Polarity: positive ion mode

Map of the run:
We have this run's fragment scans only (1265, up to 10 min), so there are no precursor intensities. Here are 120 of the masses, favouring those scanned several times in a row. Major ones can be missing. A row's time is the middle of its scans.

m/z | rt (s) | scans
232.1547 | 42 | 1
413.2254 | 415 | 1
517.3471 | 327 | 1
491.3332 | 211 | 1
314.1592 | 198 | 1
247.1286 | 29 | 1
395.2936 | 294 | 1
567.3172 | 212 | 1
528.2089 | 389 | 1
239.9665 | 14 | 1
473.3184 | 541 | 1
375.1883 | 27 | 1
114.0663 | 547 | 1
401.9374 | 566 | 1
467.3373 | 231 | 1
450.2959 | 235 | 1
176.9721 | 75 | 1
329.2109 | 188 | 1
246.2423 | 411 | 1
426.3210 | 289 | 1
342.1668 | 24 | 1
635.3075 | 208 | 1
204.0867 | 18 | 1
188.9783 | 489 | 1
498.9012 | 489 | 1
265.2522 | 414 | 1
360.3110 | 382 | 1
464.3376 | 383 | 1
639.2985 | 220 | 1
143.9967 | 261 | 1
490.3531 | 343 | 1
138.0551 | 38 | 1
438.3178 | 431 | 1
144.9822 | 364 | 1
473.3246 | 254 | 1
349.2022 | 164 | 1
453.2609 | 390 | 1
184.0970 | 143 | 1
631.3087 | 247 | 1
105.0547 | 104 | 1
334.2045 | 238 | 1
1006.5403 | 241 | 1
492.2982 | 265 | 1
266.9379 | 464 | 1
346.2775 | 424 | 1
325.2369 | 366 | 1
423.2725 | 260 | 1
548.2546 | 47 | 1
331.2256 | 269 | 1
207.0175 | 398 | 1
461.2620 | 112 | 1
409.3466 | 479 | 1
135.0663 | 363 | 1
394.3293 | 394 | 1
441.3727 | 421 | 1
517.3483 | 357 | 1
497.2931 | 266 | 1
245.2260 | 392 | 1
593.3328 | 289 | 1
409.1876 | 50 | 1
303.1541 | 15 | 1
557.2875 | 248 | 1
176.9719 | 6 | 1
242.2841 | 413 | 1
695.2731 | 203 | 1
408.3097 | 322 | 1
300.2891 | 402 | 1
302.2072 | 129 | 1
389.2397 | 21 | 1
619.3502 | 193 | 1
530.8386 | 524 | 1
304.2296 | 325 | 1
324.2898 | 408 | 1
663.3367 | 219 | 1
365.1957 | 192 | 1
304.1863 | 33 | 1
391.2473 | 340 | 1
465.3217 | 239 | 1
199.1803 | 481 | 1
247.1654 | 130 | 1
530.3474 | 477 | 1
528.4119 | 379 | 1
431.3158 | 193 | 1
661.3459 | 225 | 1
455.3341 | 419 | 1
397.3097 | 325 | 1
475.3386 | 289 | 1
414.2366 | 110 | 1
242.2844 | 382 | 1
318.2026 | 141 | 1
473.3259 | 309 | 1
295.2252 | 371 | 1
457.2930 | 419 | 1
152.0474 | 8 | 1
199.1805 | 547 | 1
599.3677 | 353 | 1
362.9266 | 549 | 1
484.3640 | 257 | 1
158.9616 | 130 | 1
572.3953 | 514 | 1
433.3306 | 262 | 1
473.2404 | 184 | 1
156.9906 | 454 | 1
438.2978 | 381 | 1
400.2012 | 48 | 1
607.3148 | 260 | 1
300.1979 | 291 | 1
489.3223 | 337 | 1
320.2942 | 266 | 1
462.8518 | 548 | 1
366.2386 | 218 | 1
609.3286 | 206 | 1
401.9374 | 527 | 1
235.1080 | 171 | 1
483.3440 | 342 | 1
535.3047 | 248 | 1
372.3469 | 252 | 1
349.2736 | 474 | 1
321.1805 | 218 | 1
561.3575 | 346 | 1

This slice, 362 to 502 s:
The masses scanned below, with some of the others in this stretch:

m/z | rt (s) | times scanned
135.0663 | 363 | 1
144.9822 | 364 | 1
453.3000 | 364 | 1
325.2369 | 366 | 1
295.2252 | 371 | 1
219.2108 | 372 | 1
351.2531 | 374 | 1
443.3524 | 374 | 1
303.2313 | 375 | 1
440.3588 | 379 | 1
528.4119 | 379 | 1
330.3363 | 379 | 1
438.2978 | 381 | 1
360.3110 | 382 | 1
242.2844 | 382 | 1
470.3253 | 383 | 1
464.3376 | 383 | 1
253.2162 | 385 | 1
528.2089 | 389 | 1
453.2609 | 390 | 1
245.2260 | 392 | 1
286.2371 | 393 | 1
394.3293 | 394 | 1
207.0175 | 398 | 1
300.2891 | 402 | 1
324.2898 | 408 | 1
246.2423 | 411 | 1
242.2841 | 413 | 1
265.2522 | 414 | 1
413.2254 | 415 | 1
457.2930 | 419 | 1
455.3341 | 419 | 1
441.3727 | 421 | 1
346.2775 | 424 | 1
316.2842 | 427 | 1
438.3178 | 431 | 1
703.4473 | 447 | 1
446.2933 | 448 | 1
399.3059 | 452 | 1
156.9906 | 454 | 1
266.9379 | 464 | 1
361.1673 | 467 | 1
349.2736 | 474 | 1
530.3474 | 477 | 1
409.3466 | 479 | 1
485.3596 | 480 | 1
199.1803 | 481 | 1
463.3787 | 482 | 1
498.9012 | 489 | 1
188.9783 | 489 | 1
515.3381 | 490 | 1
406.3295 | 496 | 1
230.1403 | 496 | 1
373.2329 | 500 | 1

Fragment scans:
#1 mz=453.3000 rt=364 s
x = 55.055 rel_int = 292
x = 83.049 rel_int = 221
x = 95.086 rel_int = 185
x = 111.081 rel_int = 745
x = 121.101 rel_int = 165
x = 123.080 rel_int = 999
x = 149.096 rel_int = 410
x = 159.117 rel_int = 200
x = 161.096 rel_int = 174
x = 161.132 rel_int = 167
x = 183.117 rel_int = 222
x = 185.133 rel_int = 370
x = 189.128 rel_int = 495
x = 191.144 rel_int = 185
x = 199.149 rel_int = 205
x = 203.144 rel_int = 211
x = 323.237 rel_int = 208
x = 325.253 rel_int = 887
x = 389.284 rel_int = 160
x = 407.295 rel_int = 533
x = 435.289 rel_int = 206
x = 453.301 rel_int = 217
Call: Likely formula C29H40O4 ([M+H]+, ion C29H41O4+).

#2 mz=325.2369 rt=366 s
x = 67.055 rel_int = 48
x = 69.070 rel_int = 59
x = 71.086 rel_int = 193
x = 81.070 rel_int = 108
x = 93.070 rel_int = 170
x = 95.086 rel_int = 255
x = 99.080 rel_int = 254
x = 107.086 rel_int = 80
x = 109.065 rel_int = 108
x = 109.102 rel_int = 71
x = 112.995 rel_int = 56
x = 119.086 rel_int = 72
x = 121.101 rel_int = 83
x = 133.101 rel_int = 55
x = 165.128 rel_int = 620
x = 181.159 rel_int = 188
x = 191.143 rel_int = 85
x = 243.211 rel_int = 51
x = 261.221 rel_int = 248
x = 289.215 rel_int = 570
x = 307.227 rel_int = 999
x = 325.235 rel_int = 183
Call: Likely formula C19H32O4 ([M+H]+, ion C19H33O4+).

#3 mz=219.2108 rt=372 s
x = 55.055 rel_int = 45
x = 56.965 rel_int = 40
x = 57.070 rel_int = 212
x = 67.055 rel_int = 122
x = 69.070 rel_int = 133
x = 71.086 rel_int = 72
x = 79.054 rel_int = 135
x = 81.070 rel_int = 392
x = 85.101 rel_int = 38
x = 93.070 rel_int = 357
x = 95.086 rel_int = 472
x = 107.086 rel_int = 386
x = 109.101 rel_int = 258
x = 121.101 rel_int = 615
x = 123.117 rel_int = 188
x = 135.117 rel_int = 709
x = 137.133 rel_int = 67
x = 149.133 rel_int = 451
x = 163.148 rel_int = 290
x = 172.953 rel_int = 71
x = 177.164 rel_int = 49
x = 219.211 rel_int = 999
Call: The ion is C16H27+.

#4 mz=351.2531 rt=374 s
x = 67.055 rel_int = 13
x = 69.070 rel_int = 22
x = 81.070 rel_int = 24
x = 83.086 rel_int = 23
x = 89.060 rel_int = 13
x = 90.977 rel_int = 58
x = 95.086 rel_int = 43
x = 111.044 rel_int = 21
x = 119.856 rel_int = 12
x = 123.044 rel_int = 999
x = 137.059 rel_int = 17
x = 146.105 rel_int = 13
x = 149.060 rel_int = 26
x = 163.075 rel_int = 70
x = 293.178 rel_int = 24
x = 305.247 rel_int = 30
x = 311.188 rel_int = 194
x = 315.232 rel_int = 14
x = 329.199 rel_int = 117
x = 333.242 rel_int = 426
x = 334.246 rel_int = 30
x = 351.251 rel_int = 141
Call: Formula only (level 4): ion C21H35O4+; adduct uncertain.

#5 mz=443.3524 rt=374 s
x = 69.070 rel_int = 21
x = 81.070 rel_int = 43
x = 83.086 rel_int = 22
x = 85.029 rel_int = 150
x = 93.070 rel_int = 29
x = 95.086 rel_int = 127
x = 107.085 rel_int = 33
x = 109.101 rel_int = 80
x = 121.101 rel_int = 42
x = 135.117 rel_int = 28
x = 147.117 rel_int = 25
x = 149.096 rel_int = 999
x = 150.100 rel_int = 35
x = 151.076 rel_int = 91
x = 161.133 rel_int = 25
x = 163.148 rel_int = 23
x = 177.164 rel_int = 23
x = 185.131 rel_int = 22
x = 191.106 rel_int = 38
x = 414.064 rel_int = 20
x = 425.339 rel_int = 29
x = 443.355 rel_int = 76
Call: The ion is C29H47O3+.

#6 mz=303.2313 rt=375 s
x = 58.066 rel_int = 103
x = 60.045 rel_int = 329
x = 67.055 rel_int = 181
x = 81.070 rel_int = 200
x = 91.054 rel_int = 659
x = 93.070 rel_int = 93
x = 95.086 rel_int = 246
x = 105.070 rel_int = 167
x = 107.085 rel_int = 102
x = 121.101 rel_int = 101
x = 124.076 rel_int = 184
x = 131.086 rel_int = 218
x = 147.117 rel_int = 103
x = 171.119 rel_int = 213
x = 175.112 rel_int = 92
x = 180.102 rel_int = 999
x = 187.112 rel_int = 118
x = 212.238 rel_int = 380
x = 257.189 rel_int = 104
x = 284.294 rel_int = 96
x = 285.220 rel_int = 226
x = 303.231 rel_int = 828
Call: Precursor loses H2O to 285.220, C2H6O to 257.189. The ion is C20H31O2+.

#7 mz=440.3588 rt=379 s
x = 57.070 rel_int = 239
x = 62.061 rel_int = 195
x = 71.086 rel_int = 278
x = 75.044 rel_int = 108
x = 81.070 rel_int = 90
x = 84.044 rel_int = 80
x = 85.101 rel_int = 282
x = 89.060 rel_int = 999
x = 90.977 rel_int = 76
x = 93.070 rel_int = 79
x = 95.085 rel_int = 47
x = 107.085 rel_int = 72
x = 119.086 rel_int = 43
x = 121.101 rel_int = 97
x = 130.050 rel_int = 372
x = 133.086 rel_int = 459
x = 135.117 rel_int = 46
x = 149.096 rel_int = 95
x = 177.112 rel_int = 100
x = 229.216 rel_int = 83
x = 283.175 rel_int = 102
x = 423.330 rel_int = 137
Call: The ion is C22H50NO7+.

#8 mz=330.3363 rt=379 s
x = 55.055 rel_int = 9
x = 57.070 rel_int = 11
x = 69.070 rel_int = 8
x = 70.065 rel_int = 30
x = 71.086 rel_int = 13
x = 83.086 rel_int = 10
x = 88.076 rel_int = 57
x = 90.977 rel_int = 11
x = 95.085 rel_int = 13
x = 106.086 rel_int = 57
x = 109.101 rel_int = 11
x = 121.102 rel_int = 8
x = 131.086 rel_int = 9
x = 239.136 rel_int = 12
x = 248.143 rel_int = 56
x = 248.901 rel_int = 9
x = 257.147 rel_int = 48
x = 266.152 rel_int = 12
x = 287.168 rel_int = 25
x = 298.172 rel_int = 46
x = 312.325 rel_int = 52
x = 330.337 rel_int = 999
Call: The ion is C20H44NO2+.

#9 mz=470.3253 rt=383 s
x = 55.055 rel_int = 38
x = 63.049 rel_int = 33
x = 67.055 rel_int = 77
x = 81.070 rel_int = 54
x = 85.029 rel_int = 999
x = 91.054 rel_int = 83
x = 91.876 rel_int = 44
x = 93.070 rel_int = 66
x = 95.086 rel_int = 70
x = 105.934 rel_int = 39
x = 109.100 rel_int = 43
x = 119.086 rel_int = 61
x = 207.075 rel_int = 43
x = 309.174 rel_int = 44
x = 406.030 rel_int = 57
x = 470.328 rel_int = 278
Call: Probably CAR 22:6;O, C29H45NO5, as [M+H-H2O]+.

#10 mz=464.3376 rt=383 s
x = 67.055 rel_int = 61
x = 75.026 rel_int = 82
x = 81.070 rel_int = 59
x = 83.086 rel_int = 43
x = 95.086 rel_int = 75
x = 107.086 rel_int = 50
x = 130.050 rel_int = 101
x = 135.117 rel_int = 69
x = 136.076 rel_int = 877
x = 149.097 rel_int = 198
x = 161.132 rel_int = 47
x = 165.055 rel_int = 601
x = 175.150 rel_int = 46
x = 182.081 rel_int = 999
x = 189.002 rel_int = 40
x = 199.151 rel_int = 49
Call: The ion is C27H46NO5+.

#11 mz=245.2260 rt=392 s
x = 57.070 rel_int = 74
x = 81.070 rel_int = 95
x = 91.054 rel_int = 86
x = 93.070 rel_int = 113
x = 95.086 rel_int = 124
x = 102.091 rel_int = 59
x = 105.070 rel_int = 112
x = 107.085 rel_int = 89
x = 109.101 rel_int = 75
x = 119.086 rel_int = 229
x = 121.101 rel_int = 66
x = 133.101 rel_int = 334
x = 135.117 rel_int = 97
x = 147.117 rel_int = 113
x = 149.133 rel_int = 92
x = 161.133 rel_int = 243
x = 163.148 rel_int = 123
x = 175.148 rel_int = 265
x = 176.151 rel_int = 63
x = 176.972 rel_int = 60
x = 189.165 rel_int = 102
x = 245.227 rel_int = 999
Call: The ion is C18H29+.

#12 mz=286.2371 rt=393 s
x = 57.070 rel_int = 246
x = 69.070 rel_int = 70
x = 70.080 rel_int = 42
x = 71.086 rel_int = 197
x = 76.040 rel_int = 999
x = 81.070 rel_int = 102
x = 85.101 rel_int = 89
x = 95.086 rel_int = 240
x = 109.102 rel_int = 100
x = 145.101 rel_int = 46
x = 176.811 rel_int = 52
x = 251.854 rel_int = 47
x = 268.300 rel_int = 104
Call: Gly-C14:0, C16H31NO3, [M+H]+, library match (level 2). SMILES CCCCCCCCCCCCCC(=O)NCC(=O)O Branching and double-bond position are not determined by this spectrum.

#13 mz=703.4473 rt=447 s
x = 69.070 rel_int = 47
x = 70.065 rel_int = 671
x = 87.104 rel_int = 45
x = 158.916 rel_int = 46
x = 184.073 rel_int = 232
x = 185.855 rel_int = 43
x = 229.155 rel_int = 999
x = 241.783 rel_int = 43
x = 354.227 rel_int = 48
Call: By mass alone: 70.065 C4H8N+. Ranked ion formulas (unconfirmed): C46H59N2O4+ 0.09. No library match.

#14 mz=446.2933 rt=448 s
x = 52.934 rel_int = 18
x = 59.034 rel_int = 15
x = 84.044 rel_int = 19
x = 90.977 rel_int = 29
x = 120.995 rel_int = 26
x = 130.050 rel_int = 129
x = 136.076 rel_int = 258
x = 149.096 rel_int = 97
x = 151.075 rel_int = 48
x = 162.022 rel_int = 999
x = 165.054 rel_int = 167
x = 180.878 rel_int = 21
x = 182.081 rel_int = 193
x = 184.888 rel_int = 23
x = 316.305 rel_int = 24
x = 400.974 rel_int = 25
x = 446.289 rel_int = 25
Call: By mass alone: 149.096 C10H13O+, 136.076 C8H10NO+, 130.050 C5H8NO3+. Ranked ion formulas (unconfirmed): C23H44NO5S+ 0.87. The first would be C23H43NO5S as [M+H]+. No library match.

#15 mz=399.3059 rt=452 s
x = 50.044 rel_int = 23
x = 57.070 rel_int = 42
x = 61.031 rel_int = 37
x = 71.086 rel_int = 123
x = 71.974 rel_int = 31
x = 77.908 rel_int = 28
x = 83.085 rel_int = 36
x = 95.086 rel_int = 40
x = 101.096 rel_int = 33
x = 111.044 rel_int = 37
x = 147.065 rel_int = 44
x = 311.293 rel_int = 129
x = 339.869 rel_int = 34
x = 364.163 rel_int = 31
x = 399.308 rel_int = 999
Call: Best ion formula, uncertain: C21H44NaO5+. This ion alone may not settle the call.

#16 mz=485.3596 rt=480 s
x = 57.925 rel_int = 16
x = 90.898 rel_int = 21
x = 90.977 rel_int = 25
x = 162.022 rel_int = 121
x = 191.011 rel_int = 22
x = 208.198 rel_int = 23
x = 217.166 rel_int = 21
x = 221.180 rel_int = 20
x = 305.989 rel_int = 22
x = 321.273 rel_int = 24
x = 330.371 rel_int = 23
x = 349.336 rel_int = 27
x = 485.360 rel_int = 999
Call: The ion is C29H50NaO4+. This ion alone may not settle the call.

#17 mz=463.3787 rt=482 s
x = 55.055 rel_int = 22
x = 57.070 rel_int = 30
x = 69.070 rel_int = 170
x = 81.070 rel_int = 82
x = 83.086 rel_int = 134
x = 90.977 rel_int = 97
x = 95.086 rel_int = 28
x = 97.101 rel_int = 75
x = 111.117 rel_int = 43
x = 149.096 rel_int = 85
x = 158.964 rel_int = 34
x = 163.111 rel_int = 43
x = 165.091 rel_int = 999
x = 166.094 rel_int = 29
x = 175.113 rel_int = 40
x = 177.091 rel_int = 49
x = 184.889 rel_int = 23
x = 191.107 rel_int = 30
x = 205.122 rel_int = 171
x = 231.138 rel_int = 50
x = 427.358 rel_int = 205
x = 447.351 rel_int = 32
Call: Precursor loses 2 H2O to 427.358. Tentatively Cc1c(C)c2c(c(C)c1O)CCC(C)(CCCC(C)CCCC(C)(O)CCCC(C)(C)O)O2 or a related isomer (C29H50O4, [M+H]+).
Chance of each structure for C29H50O4 [M+H]+:
- Cc1c(C)c2c(c(C)c1O)CCC(C)(CCCC(C)CCCC(C)(O)CCCC(C)(C)O)O2, p=0.15
- Cc1c(C)c2c(c(C)c1O)CCC(C)(CCCC(C)CC(O)CC(C)CCCC(C)(C)O)O2, p=0.05
- something else, p=0.80

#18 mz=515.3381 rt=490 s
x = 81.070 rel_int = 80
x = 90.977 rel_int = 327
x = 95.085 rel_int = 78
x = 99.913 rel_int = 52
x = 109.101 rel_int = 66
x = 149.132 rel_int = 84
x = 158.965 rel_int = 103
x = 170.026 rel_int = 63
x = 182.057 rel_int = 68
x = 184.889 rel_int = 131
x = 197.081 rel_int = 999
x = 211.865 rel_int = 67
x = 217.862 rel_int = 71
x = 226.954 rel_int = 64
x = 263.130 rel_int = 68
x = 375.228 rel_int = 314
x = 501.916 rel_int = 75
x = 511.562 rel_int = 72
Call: Best ion formula, uncertain: C31H47O6+. This scan alone may not settle the call.

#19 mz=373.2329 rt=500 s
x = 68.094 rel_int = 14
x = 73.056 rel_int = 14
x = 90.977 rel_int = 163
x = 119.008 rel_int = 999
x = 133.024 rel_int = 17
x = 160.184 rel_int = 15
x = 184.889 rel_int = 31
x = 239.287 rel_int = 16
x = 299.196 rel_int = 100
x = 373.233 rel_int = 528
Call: Ranked ion formulas (unconfirmed): C18H33N2O6+ 0.31; C20H38O2PS+ 0.13. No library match.

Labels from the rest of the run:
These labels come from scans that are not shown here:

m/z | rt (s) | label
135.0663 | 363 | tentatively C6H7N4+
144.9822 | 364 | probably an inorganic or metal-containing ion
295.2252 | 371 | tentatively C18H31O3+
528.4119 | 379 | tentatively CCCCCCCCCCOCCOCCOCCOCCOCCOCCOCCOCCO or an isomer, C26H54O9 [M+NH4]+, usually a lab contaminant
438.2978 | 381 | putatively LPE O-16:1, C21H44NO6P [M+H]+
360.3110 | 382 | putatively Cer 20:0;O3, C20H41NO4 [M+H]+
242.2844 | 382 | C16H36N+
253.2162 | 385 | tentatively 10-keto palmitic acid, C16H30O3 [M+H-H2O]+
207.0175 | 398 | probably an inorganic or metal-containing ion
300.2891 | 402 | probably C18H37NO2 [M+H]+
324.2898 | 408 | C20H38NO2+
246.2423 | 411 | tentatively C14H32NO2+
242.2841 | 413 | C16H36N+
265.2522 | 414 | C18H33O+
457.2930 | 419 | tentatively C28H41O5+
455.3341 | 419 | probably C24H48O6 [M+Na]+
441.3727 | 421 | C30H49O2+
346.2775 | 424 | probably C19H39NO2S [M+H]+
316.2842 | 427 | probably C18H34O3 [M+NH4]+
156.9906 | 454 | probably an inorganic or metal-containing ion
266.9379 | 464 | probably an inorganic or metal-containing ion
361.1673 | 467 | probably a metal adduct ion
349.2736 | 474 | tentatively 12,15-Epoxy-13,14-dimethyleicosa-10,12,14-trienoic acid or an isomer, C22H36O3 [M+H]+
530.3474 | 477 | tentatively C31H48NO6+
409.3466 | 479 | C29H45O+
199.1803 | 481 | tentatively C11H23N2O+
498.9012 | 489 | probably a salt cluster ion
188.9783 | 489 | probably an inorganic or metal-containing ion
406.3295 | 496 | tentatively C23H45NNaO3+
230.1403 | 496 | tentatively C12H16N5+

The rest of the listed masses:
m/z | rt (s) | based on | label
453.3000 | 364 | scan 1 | probably C29H40O4 [M+H]+
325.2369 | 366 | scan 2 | probably C19H32O4 [M+H]+
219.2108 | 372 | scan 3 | C16H27+
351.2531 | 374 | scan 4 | C21H35O4+
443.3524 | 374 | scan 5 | C29H47O3+
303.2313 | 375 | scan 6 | C20H31O2+
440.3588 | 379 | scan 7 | C22H50NO7+
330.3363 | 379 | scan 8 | C20H44NO2+
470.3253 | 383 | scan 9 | likely CAR 22:6;O, C29H45NO5 [M+H-H2O]+
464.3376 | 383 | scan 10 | C27H46NO5+
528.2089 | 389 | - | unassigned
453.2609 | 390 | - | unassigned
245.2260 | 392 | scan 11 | C18H29+
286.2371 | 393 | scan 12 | putatively Gly-C14:0 or an isomer, C16H31NO3 [M+H]+
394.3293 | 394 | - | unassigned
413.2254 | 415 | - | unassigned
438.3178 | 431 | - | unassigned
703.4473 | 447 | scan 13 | unassigned
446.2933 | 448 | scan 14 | unassigned
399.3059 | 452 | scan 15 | tentatively C21H44NaO5+
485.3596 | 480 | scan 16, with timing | probably [M+Na]+ of the molecule that gives 463.3787 (C29H50O4)
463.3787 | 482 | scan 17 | tentatively Cc1c(C)c2c(c(C)c1O)CCC(C)(CCCC(C)CCCC(C)(O)CCCC(C)(C)O)O2 or an isomer, C29H50O4 [M+H]+
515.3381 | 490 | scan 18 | tentatively C31H47O6+
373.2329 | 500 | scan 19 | unassigned

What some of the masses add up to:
- At 482 s, 2 masses probably come from one molecule, tentatively Cc1c(C)c2c(c(C)c1O)CCC(C)(CCCC(C)CCCC(C)(O)CCCC(C)(C)O)O2 or an isomer (C29H50O4): 463.3787 [M+H]+ and 485.3596 [M+Na]+.